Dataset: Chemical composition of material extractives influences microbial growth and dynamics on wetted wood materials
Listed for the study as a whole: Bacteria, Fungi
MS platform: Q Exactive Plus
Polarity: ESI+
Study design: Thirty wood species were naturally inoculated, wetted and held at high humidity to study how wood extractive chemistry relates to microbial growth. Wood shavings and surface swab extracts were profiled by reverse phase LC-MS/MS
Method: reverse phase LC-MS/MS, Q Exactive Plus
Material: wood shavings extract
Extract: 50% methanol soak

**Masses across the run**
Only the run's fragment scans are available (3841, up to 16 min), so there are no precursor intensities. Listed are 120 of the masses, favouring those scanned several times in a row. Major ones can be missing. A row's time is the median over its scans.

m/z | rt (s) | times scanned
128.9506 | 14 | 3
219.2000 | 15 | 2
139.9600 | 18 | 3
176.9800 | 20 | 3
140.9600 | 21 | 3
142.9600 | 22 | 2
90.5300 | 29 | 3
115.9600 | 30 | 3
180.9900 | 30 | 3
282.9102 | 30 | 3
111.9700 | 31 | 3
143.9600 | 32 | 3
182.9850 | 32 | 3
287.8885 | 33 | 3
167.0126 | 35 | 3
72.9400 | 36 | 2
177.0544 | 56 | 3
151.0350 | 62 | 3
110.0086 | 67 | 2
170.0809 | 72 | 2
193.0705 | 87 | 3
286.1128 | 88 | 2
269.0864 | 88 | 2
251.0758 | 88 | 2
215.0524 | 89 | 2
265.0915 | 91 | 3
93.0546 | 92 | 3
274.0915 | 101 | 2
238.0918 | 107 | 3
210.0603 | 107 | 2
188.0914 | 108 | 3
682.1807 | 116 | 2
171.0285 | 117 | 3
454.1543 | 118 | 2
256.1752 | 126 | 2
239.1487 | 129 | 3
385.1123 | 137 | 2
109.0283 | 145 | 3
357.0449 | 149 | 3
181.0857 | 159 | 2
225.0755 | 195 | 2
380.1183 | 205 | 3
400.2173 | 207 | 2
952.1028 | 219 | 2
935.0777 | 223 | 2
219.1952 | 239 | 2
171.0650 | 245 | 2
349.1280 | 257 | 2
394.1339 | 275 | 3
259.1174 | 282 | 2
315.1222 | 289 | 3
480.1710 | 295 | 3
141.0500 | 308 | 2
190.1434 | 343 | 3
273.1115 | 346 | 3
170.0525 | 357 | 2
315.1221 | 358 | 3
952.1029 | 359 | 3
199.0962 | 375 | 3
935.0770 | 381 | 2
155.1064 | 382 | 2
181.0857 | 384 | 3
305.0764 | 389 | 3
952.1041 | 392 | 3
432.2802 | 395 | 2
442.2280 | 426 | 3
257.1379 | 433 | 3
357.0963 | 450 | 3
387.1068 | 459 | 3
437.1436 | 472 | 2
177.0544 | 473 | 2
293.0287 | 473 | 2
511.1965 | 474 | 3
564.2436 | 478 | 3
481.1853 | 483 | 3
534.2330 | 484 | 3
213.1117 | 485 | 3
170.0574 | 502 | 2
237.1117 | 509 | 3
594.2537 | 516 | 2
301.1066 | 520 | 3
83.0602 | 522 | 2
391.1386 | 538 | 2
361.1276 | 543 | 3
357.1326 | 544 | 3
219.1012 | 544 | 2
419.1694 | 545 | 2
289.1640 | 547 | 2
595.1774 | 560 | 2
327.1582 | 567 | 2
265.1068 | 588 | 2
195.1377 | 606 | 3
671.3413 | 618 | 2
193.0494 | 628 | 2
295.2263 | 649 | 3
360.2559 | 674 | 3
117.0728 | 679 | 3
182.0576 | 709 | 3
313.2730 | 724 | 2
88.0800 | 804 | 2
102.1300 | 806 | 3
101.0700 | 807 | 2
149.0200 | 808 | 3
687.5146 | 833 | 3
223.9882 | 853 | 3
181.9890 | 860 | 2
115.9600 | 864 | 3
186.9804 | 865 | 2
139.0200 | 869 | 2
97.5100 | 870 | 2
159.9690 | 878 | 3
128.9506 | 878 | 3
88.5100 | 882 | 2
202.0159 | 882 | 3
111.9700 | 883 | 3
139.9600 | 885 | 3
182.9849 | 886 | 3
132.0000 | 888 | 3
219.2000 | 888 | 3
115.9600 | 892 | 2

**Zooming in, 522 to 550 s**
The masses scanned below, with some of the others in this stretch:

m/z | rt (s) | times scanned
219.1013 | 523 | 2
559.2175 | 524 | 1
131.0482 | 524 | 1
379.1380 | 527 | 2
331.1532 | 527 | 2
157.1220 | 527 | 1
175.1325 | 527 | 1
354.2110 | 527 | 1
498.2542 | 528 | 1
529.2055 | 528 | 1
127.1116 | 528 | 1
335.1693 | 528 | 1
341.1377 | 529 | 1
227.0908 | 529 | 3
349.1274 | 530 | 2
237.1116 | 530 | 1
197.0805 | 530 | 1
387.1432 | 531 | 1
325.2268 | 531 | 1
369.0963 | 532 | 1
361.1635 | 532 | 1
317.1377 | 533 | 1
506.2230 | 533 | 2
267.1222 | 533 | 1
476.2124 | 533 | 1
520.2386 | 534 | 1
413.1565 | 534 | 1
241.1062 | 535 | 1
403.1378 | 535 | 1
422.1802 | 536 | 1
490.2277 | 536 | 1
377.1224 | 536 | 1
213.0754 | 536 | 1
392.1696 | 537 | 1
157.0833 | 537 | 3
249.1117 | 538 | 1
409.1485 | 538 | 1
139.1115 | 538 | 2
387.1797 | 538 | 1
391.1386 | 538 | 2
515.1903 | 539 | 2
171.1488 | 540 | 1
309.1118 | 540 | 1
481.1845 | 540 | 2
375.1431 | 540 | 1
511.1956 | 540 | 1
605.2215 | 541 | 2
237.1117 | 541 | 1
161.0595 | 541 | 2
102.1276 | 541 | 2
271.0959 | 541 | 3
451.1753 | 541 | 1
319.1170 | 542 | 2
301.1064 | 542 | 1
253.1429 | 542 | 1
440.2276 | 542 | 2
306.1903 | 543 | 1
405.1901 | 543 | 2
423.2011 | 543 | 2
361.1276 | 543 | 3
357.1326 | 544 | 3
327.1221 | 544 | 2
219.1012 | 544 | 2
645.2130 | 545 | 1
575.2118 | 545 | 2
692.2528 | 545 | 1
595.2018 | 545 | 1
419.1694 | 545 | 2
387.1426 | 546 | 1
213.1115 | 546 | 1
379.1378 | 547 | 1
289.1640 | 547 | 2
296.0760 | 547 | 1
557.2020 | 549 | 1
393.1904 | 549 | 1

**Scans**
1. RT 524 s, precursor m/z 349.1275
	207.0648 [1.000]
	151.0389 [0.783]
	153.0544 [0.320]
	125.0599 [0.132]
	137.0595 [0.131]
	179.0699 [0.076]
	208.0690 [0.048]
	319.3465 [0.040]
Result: The ion is C18H21O7+. Estimated probability 0.94.
Peaks:
- 125.0599: C7H9O2+
- 137.0595: C8H9O2+
- 151.0389: C8H7O3+
- 153.0544: C8H9O3+
- 179.0699: C10H11O3+
- 207.0648: C11H11O4+

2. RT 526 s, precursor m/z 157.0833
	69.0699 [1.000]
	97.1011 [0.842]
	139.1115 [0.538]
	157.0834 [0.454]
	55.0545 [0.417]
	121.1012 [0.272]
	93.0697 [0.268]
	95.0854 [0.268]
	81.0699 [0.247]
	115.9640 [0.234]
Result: Likely formula C6H14O3 ([M+Na]+, ion C6H14NaO3+). Some main peaks are unassigned, so the spectrum may be mixed.

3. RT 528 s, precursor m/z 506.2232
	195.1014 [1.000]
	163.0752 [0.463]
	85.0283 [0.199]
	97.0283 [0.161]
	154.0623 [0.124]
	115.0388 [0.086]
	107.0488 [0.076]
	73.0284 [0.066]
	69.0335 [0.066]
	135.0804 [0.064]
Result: Level 3: related to the [M+NH4]+ ion of Gaultherin, COC(=O)c1ccccc1OC1OC(COC2OCC(O)C(O)C2O)C(O)C(O)C1O, with +C3H6 (+42.0470 Da). Formula C22H32O12, [M+NH4]+. Treat the relationship as a lead only.
Peaks:
- 69.0335: C4H5O+
- 73.0284: C3H5O2+
- 85.0283: C4H5O2+
- 97.0283: C5H5O2+
- 115.0388: C5H7O3+
- 163.0752: C10H11O2+
- 195.1014: C11H15O3+

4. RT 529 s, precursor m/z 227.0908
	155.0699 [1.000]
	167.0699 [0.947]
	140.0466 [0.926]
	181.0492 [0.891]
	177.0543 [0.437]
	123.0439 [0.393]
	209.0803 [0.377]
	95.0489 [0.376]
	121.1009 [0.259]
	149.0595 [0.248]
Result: Tentatively COc1cc(C(=O)CCO)cc(OC)c1O or a related isomer (C11H14O5, [M+H]+). Estimated probability 0.51. Class: Organooxygen compounds.
Ranked candidates for C11H14O5 [M+H]+:
- COc1cc(C(=O)CCO)cc(OC)c1O: 0.16
- other: 0.84
Peaks:
- 95.0489: C6H7O+
- 121.1009: C9H13+
- 123.0439: C7H7O2+
- 140.0466: C7H8O3+•
- 149.0595: C9H9O2+ (C2H6O3 lost)
- 155.0699: C8H11O3+ (C3H4O2 lost)
- 167.0699: C9H11O3+ (C2H4O2 lost)
- 177.0543: C10H9O3+
- 181.0492: C9H9O4+ (C2H6O lost)
- 209.0803: C11H13O4+ (H2O lost)

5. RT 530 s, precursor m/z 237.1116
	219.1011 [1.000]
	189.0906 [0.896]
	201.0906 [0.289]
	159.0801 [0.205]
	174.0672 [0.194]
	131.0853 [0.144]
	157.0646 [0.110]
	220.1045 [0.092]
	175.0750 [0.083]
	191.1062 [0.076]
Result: Likely formula C13H16O4 ([M+H]+, ion C13H17O4+). Estimated probability 0.99.
Ranked candidates for C13H16O4 [M+H]+:
- COc1cc(C2OCC3COCC32)ccc1O: 0.34
- COc1cc(C23COCC2COC3)ccc1O: 0.14
- other: 0.52
Peaks:
- 131.0853: C10H11+
- 157.0646: C11H9O+
- 159.0801: C11H11O+ (C2H6O3 lost)
- 174.0672: C11H10O2+•
- 175.0750: C11H11O2+ (C2H6O2 lost)
- 189.0906: C12H13O2+ (CH4O2 lost)
- 191.1062: C12H15O2+ (CH2O2 lost)
- 201.0906: C13H13O2+ (2 H2O lost)
- 219.1011: C13H15O3+ (H2O lost)

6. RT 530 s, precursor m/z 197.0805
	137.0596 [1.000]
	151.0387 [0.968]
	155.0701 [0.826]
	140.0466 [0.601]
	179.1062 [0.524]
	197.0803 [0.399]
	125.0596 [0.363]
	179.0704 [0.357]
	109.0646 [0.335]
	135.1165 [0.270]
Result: Likely formula C10H12O4 ([M+H]+, ion C10H13O4+). Estimated probability 0.72.
Peaks:
- 109.0646: C7H9O+ (C3H4O3 lost)
- 125.0596: C7H9O2+ (C3H4O2 lost)
- 137.0596: C8H9O2+ (C2H4O2 lost)
- 140.0466: C7H8O3+•
- 151.0387: C8H7O3+ (C2H6O lost)
- 155.0701: C8H11O3+ (C2H2O lost)
- 179.0704: C10H11O3+ (H2O lost)
- 197.0803: C10H13O4+ (precursor)

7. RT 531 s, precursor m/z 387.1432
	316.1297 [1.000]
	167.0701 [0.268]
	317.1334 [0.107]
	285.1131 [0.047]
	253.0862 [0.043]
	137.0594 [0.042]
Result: Best ion formula, uncertain: C21H23O7+. Estimated probability 0.69.
Peaks:
- 137.0594: C8H9O2+
- 167.0701: C9H11O3+
- 253.0862: C16H13O3+
- 285.1131: C17H17O4+
- 316.1297: C18H20O5+•

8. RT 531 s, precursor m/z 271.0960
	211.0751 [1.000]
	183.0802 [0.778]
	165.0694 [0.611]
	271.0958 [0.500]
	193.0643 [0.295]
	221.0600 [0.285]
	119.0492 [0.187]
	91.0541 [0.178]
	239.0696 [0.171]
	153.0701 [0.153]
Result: The ion is C16H15O4+. Estimated probability 1.00. Class: Stilbenes.
Peaks:
- 91.0541: C7H7+
- 119.0492: C8H7O+
- 153.0701: C12H9+
- 165.0694: C13H9+
- 183.0802: C13H11O+ (C3H4O3 lost)
- 193.0643: C14H9O+ (C2H6O3 lost)
- 211.0751: C14H11O2+ (C2H4O2 lost)
- 221.0600: C15H9O2+
- 239.0696: C15H11O3+ (CH4O lost)
- 271.0958: C16H15O4+ (precursor)

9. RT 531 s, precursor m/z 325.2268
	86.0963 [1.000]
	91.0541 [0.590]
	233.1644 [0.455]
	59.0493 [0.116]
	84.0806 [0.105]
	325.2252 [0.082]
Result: The ion is C21H29N2O+. Estimated probability 1.00. Class: Carboxylic acids and derivatives.
Peaks:
- 59.0493: C3H7O+
- 84.0806: C5H10N+
- 86.0963: C5H12N+
- 91.0541: C7H7+
- 233.1644: C14H21N2O+ (C7H8 lost)
- 325.2252: C21H29N2O+ (precursor)

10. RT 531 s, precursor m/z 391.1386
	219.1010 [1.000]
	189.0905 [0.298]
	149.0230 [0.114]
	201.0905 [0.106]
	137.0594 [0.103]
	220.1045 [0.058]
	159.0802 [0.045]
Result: Likely formula C20H22O8 ([M+H]+, ion C20H23O8+). Estimated probability 0.80.
Peaks:
- 137.0594: C8H9O2+
- 149.0230: C8H5O3+
- 159.0802: C11H11O+
- 189.0905: C12H13O2+
- 201.0905: C13H13O2+
- 219.1010: C13H15O3+

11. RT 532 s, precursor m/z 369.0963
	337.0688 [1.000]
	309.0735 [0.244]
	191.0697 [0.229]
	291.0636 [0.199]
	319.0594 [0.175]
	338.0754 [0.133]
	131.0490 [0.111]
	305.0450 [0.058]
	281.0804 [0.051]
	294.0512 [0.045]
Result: Likely formula C20H16O7 ([M+H]+, ion C20H17O7+). Estimated probability 0.75.
Peaks:
- 131.0490: C9H7O+
- 191.0697: C11H11O3+
- 281.0804: C17H13O4+ (C3H4O3 lost)
- 291.0636: C18H11O4+ (C2H6O3 lost)
- 309.0735: C18H13O5+ (C2H4O2 lost)
- 319.0594: C19H11O5+
- 337.0688: C19H13O6+ (CH4O lost)

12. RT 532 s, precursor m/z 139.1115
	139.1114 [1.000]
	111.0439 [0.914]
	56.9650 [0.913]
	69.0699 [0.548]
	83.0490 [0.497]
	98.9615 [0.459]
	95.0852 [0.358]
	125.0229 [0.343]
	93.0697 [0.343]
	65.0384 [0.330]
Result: The ion is C9H15O+. Estimated probability 0.98.
Peaks:
- 65.0384: C5H5+ (C4H10O lost)
- 69.0699: C5H9+ (C4H6O lost)
- 83.0490: C5H7O+ (C4H8 lost)
- 93.0697: C7H9+ (C2H6O lost)
- 95.0852: C7H11+ (C2H4O lost)
- 139.1114: C9H15O+ (precursor)

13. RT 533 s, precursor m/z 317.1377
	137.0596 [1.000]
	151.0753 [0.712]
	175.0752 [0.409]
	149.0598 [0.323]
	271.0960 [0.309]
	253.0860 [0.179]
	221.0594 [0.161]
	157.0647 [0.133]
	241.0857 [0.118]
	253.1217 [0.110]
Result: Likely formula C18H20O5 ([M+H]+, ion C18H21O5+). Estimated probability 0.96.
Peaks:
- 137.0596: C8H9O2+
- 149.0598: C9H9O2+
- 151.0753: C9H11O2+
- 157.0647: C11H9O+
- 175.0752: C11H11O2+
- 221.0594: C15H9O2+
- 241.0857: C15H13O3+ (C3H8O2 lost)
- 253.0860: C16H13O3+
- 253.1217: C17H17O2+ (CH2O2 + H2O lost)
- 271.0960: C16H15O4+ (C2H6O lost)

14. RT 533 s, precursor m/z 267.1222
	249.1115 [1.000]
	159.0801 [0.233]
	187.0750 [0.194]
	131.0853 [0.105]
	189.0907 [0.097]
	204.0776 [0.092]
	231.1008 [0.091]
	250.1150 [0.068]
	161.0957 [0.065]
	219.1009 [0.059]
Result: Likely formula C14H18O5 ([M+H]+, ion C14H19O5+). Estimated probability 0.94.
Peaks:
- 131.0853: C10H11+
- 159.0801: C11H11O+
- 161.0957: C11H13O+
- 187.0750: C12H11O2+
- 189.0907: C12H13O2+ (C2H6O3 lost)
- 219.1009: C13H15O3+ (CH4O2 lost)
- 231.1008: C14H15O3+ (2 H2O lost)
- 249.1115: C14H17O4+ (H2O lost)

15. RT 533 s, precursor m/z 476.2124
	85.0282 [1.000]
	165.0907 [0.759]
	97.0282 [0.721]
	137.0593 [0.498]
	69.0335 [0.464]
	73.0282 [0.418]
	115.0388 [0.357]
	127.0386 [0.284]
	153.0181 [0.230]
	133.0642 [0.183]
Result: Likely formula C21H30O11 ([M+NH4]+, ion C21H34NO11+). Estimated probability 0.95. Class: Organooxygen compounds.
Ranked candidates for C21H30O11 [M+NH4]+:
- Gein, C=CCc1ccc(OC2OC(COC3OCC(O)C(O)C3O)C(O)C(O)C2O)c(OC)c1: 0.44
- other: 0.56
Peaks:
- 69.0335: C4H5O+
- 73.0282: C3H5O2+
- 85.0282: C4H5O2+
- 97.0282: C5H5O2+
- 115.0388: C5H7O3+
- 127.0386: C6H7O3+
- 133.0642: C9H9O+
- 137.0593: C8H9O2+
- 153.0181: C7H5O4+
- 165.0907: C10H13O2+

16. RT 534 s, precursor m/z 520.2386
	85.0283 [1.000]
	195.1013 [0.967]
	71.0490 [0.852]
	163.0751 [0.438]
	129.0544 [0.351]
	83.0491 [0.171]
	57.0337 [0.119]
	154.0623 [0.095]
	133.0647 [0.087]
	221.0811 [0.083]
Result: Tentatively C=CCc1cc(OC)c(OC2OC(COC3OC(C)C(O)C(O)C3O)C(O)C(O)C2O)c(OC)c1 or a related isomer (C23H34O12, [M+NH4]+). Estimated probability 0.52. Class: Organooxygen compounds.
Ranked candidates for C23H34O12 [M+NH4]+:
- C=CCc1cc(OC)c(OC2OC(COC3OC(C)C(O)C(O)C3O)C(O)C(O)C2O)c(OC)c1: 0.38
- other: 0.62
Peaks:
- 57.0337: C3H5O+
- 71.0490: C4H7O+
- 83.0491: C5H7O+
- 85.0283: C4H5O2+
- 129.0544: C6H9O3+
- 133.0647: C9H9O+
- 163.0751: C10H11O2+
- 195.1013: C11H15O3+
- 221.0811: C12H13O4+

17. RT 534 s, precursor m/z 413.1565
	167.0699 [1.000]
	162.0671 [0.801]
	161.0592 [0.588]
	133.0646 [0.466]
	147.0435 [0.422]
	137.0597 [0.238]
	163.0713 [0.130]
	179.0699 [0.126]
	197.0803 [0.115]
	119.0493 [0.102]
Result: Formula: undetermined. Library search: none.

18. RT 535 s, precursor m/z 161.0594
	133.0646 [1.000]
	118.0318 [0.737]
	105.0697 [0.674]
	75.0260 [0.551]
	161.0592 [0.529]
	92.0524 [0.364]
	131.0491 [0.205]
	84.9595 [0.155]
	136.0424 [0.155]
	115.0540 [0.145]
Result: The ion is C10H9O2+. Estimated probability 1.00.
Peaks:
- 105.0697: C8H9+ (C2O2 lost)
- 115.0540: C9H7+ (CH2O2 lost)
- 131.0491: C9H7O+ (CH2O lost)
- 133.0646: C9H9O+ (CO lost)
- 161.0592: C10H9O2+ (precursor)

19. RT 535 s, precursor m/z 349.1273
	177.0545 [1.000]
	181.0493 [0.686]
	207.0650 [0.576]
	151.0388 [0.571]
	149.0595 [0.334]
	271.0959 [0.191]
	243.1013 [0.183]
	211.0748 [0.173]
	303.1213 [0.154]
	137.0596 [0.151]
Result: The ion is C18H21O7+. Estimated probability 1.00.
Peaks:
- 137.0596: C8H9O2+
- 149.0595: C9H9O2+
- 151.0388: C8H7O3+
- 177.0545: C10H9O3+
- 181.0493: C9H9O4+
- 207.0650: C11H11O4+
- 211.0748: C14H11O2+
- 243.1013: C15H15O3+
- 271.0959: C16H15O4+ (C2H6O3 lost)
- 303.1213: C17H19O5+ (CH2O2 lost)

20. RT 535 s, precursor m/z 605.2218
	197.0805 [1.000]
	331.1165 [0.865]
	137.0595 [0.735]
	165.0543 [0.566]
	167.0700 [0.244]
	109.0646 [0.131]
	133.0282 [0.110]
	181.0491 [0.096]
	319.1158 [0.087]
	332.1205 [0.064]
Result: Likely formula C30H36O13 ([M+H]+, ion C30H37O13+). Estimated probability 0.88.
Peaks:
- 109.0646: C7H9O+
- 133.0282: C8H5O2+
- 137.0595: C8H9O2+
- 165.0543: C9H9O3+
- 167.0700: C9H11O3+
- 181.0491: C9H9O4+
- 197.0805: C10H13O4+
- 319.1158: C17H19O6+
- 331.1165: C18H19O6+

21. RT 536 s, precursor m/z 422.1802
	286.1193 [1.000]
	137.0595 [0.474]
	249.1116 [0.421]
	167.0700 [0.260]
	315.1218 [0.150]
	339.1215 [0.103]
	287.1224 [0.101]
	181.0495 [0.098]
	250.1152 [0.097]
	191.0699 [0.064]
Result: Likely formula C21H24O8 ([M+NH4]+, ion C21H28NO8+). Estimated probability 0.92.
Peaks:
- 137.0595: C8H9O2+
- 167.0700: C9H11O3+
- 181.0495: C9H9O4+
- 191.0699: C11H11O3+
- 249.1116: C14H17O4+
- 286.1193: C17H18O4+•
- 315.1218: C18H19O5+
- 339.1215: C20H19O5+

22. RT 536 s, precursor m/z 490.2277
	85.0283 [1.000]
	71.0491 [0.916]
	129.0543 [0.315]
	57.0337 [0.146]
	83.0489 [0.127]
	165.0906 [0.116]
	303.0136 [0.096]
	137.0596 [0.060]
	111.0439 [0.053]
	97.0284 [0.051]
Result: Tentatively Eugenol rutinoside, C=CCc1ccc(OC2OC(COC3OC(C)C(O)C(O)C3O)C(O)C(O)C2O)c(OC)c1 or a related isomer (C22H32O11, [M+NH4]+). Estimated probability 0.52.
Ranked candidates for C22H32O11 [M+NH4]+:
- Eugenol rutinoside, C=CCc1ccc(OC2OC(COC3OC(C)C(O)C(O)C3O)C(O)C(O)C2O)c(OC)c1: 0.35
- other: 0.65
Peaks:
- 57.0337: C3H5O+
- 71.0491: C4H7O+
- 83.0489: C5H7O+
- 85.0283: C4H5O2+
- 97.0284: C5H5O2+
- 111.0439: C6H7O2+
- 129.0543: C6H9O3+
- 137.0596: C8H9O2+
- 165.0906: C10H13O2+

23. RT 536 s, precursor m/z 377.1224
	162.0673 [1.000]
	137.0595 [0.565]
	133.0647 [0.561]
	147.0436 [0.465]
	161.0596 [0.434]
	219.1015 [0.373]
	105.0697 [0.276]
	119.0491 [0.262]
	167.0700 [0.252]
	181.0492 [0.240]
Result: Likely formula C19H20O8 ([M+H]+, ion C19H21O8+). Estimated probability 0.77.
Ranked candidates:
- COC(=O)c1cc(OC)c2c(c1)OC(c1ccc(O)c(OC)c1)C(CO)O2 as [M+H]+: 0.14
- COc1cc(C(O)C(CO)Oc2c(OC)cc(C(=O)O)cc2OC)ccc1O as [M+H-H2O]+: 0.04
- other: 0.82
Peaks:
- 105.0697: C8H9+
- 119.0491: C8H7O+
- 133.0647: C9H9O+
- 137.0595: C8H9O2+
- 147.0436: C9H7O2+
- 161.0596: C10H9O2+
- 162.0673: C10H10O2+•
- 167.0700: C9H11O3+
- 181.0492: C9H9O4+
- 219.1015: C13H15O3+

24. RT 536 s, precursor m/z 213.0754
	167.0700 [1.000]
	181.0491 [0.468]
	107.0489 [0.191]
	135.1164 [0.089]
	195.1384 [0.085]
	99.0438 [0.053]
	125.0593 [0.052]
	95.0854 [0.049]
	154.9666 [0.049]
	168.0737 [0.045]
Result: Likely formula C10H12O5 ([M+H]+, ion C10H13O5+). Estimated probability 0.95.
Peaks:
- 95.0854: C7H11+
- 99.0438: C5H7O2+
- 107.0489: C7H7O+
- 125.0593: C7H9O2+ (C3H4O3 lost)
- 167.0700: C9H11O3+ (CH2O2 lost)
- 181.0491: C9H9O4+ (CH4O lost)

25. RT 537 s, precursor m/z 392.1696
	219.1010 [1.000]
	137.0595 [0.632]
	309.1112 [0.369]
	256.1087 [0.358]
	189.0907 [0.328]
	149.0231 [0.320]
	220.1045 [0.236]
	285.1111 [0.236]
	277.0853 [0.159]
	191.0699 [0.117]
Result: Likely formula C20H22O7 ([M+NH4]+, ion C20H26NO7+). Estimated probability 0.88.
Peaks:
- 137.0595: C8H9O2+
- 149.0231: C8H5O3+
- 189.0907: C12H13O2+
- 191.0699: C11H11O3+
- 219.1010: C13H15O3+
- 256.1087: C16H16O3+•
- 277.0853: C18H13O3+
- 285.1111: C17H17O4+
- 309.1112: C19H17O4+

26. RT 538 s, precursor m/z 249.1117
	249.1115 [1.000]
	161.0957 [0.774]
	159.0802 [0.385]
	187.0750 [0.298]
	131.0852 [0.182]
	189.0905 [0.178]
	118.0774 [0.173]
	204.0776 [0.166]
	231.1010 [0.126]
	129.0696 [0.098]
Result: The ion is C14H17O4+. Estimated probability 1.00.
Peaks:
- 118.0774: C9H10+•
- 129.0696: C10H9+
- 131.0852: C10H11+
- 159.0802: C11H11O+ (C3H6O3 lost)
- 161.0957: C11H13O+ (C3H4O3 lost)
- 187.0750: C12H11O2+ (C2H6O2 lost)
- 189.0905: C12H13O2+ (C2H4O2 lost)
- 204.0776: C12H12O3+•
- 231.1010: C14H15O3+ (H2O lost)
- 249.1115: C14H17O4+ (precursor)

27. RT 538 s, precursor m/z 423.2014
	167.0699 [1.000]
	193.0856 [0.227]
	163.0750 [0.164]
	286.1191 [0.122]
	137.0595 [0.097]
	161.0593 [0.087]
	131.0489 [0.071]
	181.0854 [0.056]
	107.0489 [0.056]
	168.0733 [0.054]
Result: [M+H]+ of C22H30O8; best candidate, uncertain: 5,5'-Dimethoxysecoisolariciresinol, COc1cc(CC(CO)C(CO)Cc2cc(OC)c(O)c(OC)c2)cc(OC)c1O. Estimated probability 0.55. Class: Dibenzylbutane lignans.
Ranked candidates for C22H30O8 [M+H]+:
- 5,5'-Dimethoxysecoisolariciresinol, COc1cc(CC(CO)C(CO)Cc2cc(OC)c(O)c(OC)c2)cc(OC)c1O: 0.55
- COc1cc(CC(O)C(O)CC(O)CCc2cc(OC)c(O)c(OC)c2)ccc1O: 0.04
- other: 0.41
Peaks:
- 107.0489: C7H7O+
- 131.0489: C9H7O+
- 137.0595: C8H9O2+
- 161.0593: C10H9O2+
- 163.0750: C10H11O2+
- 167.0699: C9H11O3+
- 181.0854: C10H13O3+
- 193.0856: C11H13O3+
- 286.1191: C17H18O4+•

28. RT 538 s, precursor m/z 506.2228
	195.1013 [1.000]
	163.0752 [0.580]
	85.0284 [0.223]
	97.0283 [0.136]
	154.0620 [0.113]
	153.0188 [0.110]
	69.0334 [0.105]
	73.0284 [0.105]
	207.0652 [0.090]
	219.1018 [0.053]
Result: Likely formula C22H32O12 ([M+NH4]+, ion C22H36NO12+). Estimated probability 0.96. Class: Organooxygen compounds.
Ranked candidates for C22H32O12 [M+NH4]+:
- C=CCc1cc(OC)c(OC2OC(COC3OCC(O)C(O)C3O)C(O)C(O)C2O)c(OC)c1 (in silico): 0.12
- other: 0.88
Peaks:
- 69.0334: C4H5O+
- 73.0284: C3H5O2+
- 85.0284: C4H5O2+
- 97.0283: C5H5O2+
- 153.0188: C7H5O4+
- 154.0620: C8H10O3+•
- 163.0752: C10H11O2+
- 195.1013: C11H15O3+
- 207.0652: C11H11O4+
- 219.1018: C13H15O3+

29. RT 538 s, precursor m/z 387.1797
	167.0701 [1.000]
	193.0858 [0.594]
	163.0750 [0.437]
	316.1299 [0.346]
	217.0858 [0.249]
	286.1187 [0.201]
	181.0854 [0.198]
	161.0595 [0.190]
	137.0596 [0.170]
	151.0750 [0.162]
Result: Appears at about the same time as scan 27, and the two masses fit one molecule, C22H30O8, as [M+H]+ there and [M+H-2H2O]+ here. So this ion is probably C22H27O6+.
Ranked candidates for C22H28O7 [M+H-H2O]+:
- COCC=Cc1ccc(OC(CO)Cc2cc(OC)c(O)c(OC)c2)c(OC)c1 (in silico): 0.12
- COCC=Cc1ccc(OC(COC)C(O)c2ccc(O)c(OC)c2)c(OC)c1: 0.08
- other: 0.80
Peaks:
- 137.0596: C8H9O2+
- 151.0750: C9H11O2+
- 161.0595: C10H9O2+
- 163.0750: C10H11O2+
- 167.0701: C9H11O3+
- 181.0854: C10H13O3+
- 193.0858: C11H13O3+
- 217.0858: C13H13O3+
- 286.1187: C17H18O4+•
- 316.1299: C18H20O5+•

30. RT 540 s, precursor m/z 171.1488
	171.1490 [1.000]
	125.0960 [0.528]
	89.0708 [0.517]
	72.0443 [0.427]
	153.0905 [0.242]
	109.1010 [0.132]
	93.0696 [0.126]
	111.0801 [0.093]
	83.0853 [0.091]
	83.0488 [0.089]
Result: Likely formula C9H18N2O ([M+H]+, ion C9H19N2O+). Estimated probability 0.97.
Ranked candidates for C9H18N2O [M+H]+:
- 3-Cyclohexyl-1,1-dimethylurea, CN(C)C(=O)NC1CCCCC1: 0.22
- other: 0.78
Peaks:
- 72.0443: C3H6NO+ (C6H13N lost)
- 83.0488: C5H7O+ (C4H12N2 lost)
- 83.0853: C6H11+ (C3H8N2O lost)
- 89.0708: C3H9N2O+ (C6H10 lost)
- 93.0696: C7H9+
- 109.1010: C8H13+ (CH6N2O lost)
- 111.0801: C7H11O+ (C2H8N2 lost)
- 125.0960: C8H13O+ (CH6N2 lost)
- 171.1490: C9H19N2O+ (precursor)

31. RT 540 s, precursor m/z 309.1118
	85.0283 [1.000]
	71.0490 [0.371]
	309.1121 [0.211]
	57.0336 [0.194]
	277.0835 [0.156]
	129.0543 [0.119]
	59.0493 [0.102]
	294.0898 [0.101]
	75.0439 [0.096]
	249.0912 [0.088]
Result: The ion is C19H17O4+. May be an in-source fragment. Estimated probability 0.91.
Peaks:
- 57.0336: C3H5O+
- 59.0493: C3H7O+
- 71.0490: C4H7O+
- 75.0439: C3H7O2+
- 85.0283: C4H5O2+
- 129.0543: C6H9O3+
- 249.0912: C17H13O2+ (C2H4O2 lost)
- 294.0898: C18H14O4+•
- 309.1121: C19H17O4+ (precursor)

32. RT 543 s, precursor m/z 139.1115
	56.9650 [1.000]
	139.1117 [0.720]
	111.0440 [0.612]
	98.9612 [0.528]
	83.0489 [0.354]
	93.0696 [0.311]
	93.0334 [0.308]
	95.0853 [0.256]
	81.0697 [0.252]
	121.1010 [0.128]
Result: The ion is C9H15O+.

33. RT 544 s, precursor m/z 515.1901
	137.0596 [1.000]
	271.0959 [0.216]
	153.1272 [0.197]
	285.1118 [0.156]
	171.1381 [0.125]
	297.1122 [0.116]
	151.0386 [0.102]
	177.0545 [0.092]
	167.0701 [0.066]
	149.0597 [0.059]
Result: Likely formula C27H30O10 ([M+H]+, ion C27H31O10+). Estimated probability 0.91.
Ranked candidates for C27H30O10 [M+H]+:
- COc1cc(C(CO)C(=O)c2ccc(OC(CO)C(O)c3ccc(O)c(OC)c3)c(OC)c2)ccc1O: 0.39
- other: 0.61
Peaks:
- 137.0596: C8H9O2+
- 149.0597: C9H9O2+
- 151.0386: C8H7O3+
- 153.1272: C10H17O+
- 167.0701: C9H11O3+
- 171.1381: C10H19O2+
- 177.0545: C10H9O3+
- 271.0959: C16H15O4+
- 285.1118: C17H17O4+
- 297.1122: C18H17O4+

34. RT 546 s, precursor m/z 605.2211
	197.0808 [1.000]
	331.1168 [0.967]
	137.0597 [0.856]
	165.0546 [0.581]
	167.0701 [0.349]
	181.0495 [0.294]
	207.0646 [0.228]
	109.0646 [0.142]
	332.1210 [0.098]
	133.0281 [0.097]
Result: Likely formula C30H36O13 ([M+H]+, ion C30H37O13+). Estimated probability 0.87.
Peaks:
- 109.0646: C7H9O+
- 133.0281: C8H5O2+
- 137.0597: C8H9O2+
- 165.0546: C9H9O3+
- 167.0701: C9H11O3+
- 181.0495: C9H9O4+
- 197.0808: C10H13O4+
- 207.0646: C11H11O4+
- 331.1168: C18H19O6+

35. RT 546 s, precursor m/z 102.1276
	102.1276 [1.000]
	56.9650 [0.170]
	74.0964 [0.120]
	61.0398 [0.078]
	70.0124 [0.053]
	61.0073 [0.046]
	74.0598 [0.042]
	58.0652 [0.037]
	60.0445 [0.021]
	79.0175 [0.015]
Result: The ion is C6H16N+.

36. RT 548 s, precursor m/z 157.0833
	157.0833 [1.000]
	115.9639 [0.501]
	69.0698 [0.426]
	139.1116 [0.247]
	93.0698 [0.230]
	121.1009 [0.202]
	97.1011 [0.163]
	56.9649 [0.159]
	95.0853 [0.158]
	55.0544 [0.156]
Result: Best ion formula, uncertain: C6H14NaO3+. A better scan would help confirm this. Some main peaks are unassigned, so the spectrum may be mixed.

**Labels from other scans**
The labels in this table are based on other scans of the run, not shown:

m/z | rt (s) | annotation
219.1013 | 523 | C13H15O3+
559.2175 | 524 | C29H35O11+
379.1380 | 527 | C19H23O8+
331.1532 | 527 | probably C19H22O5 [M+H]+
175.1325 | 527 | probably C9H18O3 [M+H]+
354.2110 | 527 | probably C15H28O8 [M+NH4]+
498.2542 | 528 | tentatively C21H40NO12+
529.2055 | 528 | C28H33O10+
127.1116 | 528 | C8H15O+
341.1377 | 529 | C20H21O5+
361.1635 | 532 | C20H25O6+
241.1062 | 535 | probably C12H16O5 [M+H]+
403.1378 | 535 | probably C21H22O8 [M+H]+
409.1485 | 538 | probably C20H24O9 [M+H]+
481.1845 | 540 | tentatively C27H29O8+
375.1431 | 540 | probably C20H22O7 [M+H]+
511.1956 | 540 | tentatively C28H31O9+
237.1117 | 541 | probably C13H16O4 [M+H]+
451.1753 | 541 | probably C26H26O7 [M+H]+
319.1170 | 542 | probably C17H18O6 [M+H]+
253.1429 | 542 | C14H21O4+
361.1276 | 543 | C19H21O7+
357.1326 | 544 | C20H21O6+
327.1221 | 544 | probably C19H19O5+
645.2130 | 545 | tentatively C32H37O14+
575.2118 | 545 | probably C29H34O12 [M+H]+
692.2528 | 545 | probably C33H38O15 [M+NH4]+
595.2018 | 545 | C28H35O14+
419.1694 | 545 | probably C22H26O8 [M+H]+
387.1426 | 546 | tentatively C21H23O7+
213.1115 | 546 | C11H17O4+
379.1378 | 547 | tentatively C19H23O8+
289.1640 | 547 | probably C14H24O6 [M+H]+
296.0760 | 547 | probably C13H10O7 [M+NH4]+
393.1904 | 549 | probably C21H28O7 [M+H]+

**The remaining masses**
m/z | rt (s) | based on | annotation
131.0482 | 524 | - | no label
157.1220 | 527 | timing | probably [M+H-H2O]+ of the molecule that gives 175.1325 (C9H18O3)
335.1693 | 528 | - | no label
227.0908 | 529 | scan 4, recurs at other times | tentatively COc1cc(C(=O)CCO)cc(OC)c1O or an isomer, C11H14O5 [M+H]+ (perhaps background, or a peak's tail)
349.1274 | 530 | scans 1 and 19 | C18H21O7+
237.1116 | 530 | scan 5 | probably C13H16O4 [M+H]+
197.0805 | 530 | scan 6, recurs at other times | probably C10H12O4 [M+H]+ (perhaps background, or a peak's tail)
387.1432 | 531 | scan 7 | tentatively C21H23O7+
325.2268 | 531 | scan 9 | C21H29N2O+
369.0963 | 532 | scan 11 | probably C20H16O7 [M+H]+
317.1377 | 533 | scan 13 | probably C18H20O5 [M+H]+
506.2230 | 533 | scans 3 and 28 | probably C22H32O12 [M+NH4]+
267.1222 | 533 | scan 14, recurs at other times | probably C14H18O5 [M+H]+ (perhaps background, or a peak's tail)
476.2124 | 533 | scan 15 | probably C21H30O11 [M+NH4]+
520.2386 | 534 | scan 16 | tentatively C=CCc1cc(OC)c(OC2OC(COC3OC(C)C(O)C(O)C3O)C(O)C(O)C2O)c(OC)c1 or an isomer, C23H34O12 [M+NH4]+
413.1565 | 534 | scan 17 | no label
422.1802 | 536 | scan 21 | probably C21H24O8 [M+NH4]+
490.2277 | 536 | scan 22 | tentatively Eugenol rutinoside or an isomer, C22H32O11 [M+NH4]+
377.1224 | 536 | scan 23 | probably C19H20O8 [M+H]+
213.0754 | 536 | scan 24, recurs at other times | probably C10H12O5 [M+H]+ (perhaps background, or a peak's tail)
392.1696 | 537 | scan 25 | probably C20H22O7 [M+NH4]+
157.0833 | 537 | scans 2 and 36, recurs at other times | probably C6H14O3 [M+Na]+ (the spectrum may be mixed) (perhaps background, or a peak's tail)
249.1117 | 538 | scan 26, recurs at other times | C14H17O4+ (perhaps background, or a peak's tail)
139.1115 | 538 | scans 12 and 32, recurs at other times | C9H15O+ (perhaps background, or a peak's tail)
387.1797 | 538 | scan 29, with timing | probably [M+H-2H2O]+ of the molecule that gives 423.2011 (tentatively 5,5'-Dimethoxysecoisolariciresinol)
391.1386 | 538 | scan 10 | probably C20H22O8 [M+H]+
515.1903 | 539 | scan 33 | probably C27H30O10 [M+H]+
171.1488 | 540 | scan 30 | probably C9H18N2O [M+H]+
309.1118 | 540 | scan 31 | C19H17O4+
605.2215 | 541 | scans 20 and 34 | probably C30H36O13 [M+H]+
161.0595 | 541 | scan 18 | C10H9O2+
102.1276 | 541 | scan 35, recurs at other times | probably C6H16N+ (perhaps background, or a peak's tail)
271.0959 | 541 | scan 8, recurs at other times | C16H15O4+ (perhaps background, or a peak's tail)
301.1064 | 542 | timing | probably [M+H-H2O]+ of the molecule that gives 319.1170 (C17H18O6)
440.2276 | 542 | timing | probably [M+NH4]+ of the molecule that gives 423.2011 (tentatively 5,5'-Dimethoxysecoisolariciresinol)
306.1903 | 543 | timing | probably [M+NH4]+ of the molecule that gives 289.1640 (C14H24O6)
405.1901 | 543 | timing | probably [M+H-H2O]+ of the molecule that gives 423.2011 (tentatively 5,5'-Dimethoxysecoisolariciresinol)
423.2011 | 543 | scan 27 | tentatively 5,5'-Dimethoxysecoisolariciresinol, C22H30O8 [M+H]+
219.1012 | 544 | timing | probably [M+H-H2O]+ of the molecule that gives 237.1117 (C13H16O4)
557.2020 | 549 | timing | probably [M+H-H2O]+ of the molecule that gives 575.2118 (C29H34O12)

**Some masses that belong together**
- At 527 s, 2 masses probably come from one molecule, C9H18O3: 175.1325 [M+H]+ and 157.1220 [M+H-H2O]+.
- At 541 s, 2 masses probably come from one molecule, C13H16O4: 237.1117 [M+H]+ and 219.1012 [M+H-H2O]+.
- At 542 s, 2 masses probably come from one molecule, C17H18O6: 319.1170 [M+H]+ and 301.1064 [M+H-H2O]+.
- At 543 s, 4 masses probably come from one molecule, tentatively 5,5'-Dimethoxysecoisolariciresinol (C22H30O8): 423.2011 [M+H]+, 440.2276 [M+NH4]+, 405.1901 [M+H-H2O]+ and 387.1797 [M+H-2H2O]+.
- At 545 s, 2 masses probably come from one molecule, C29H34O12: 575.2118 [M+H]+ and 557.2020 [M+H-H2O]+.
- At 547 s, 2 masses probably come from one molecule, C14H24O6: 289.1640 [M+H]+ and 306.1903 [M+NH4]+.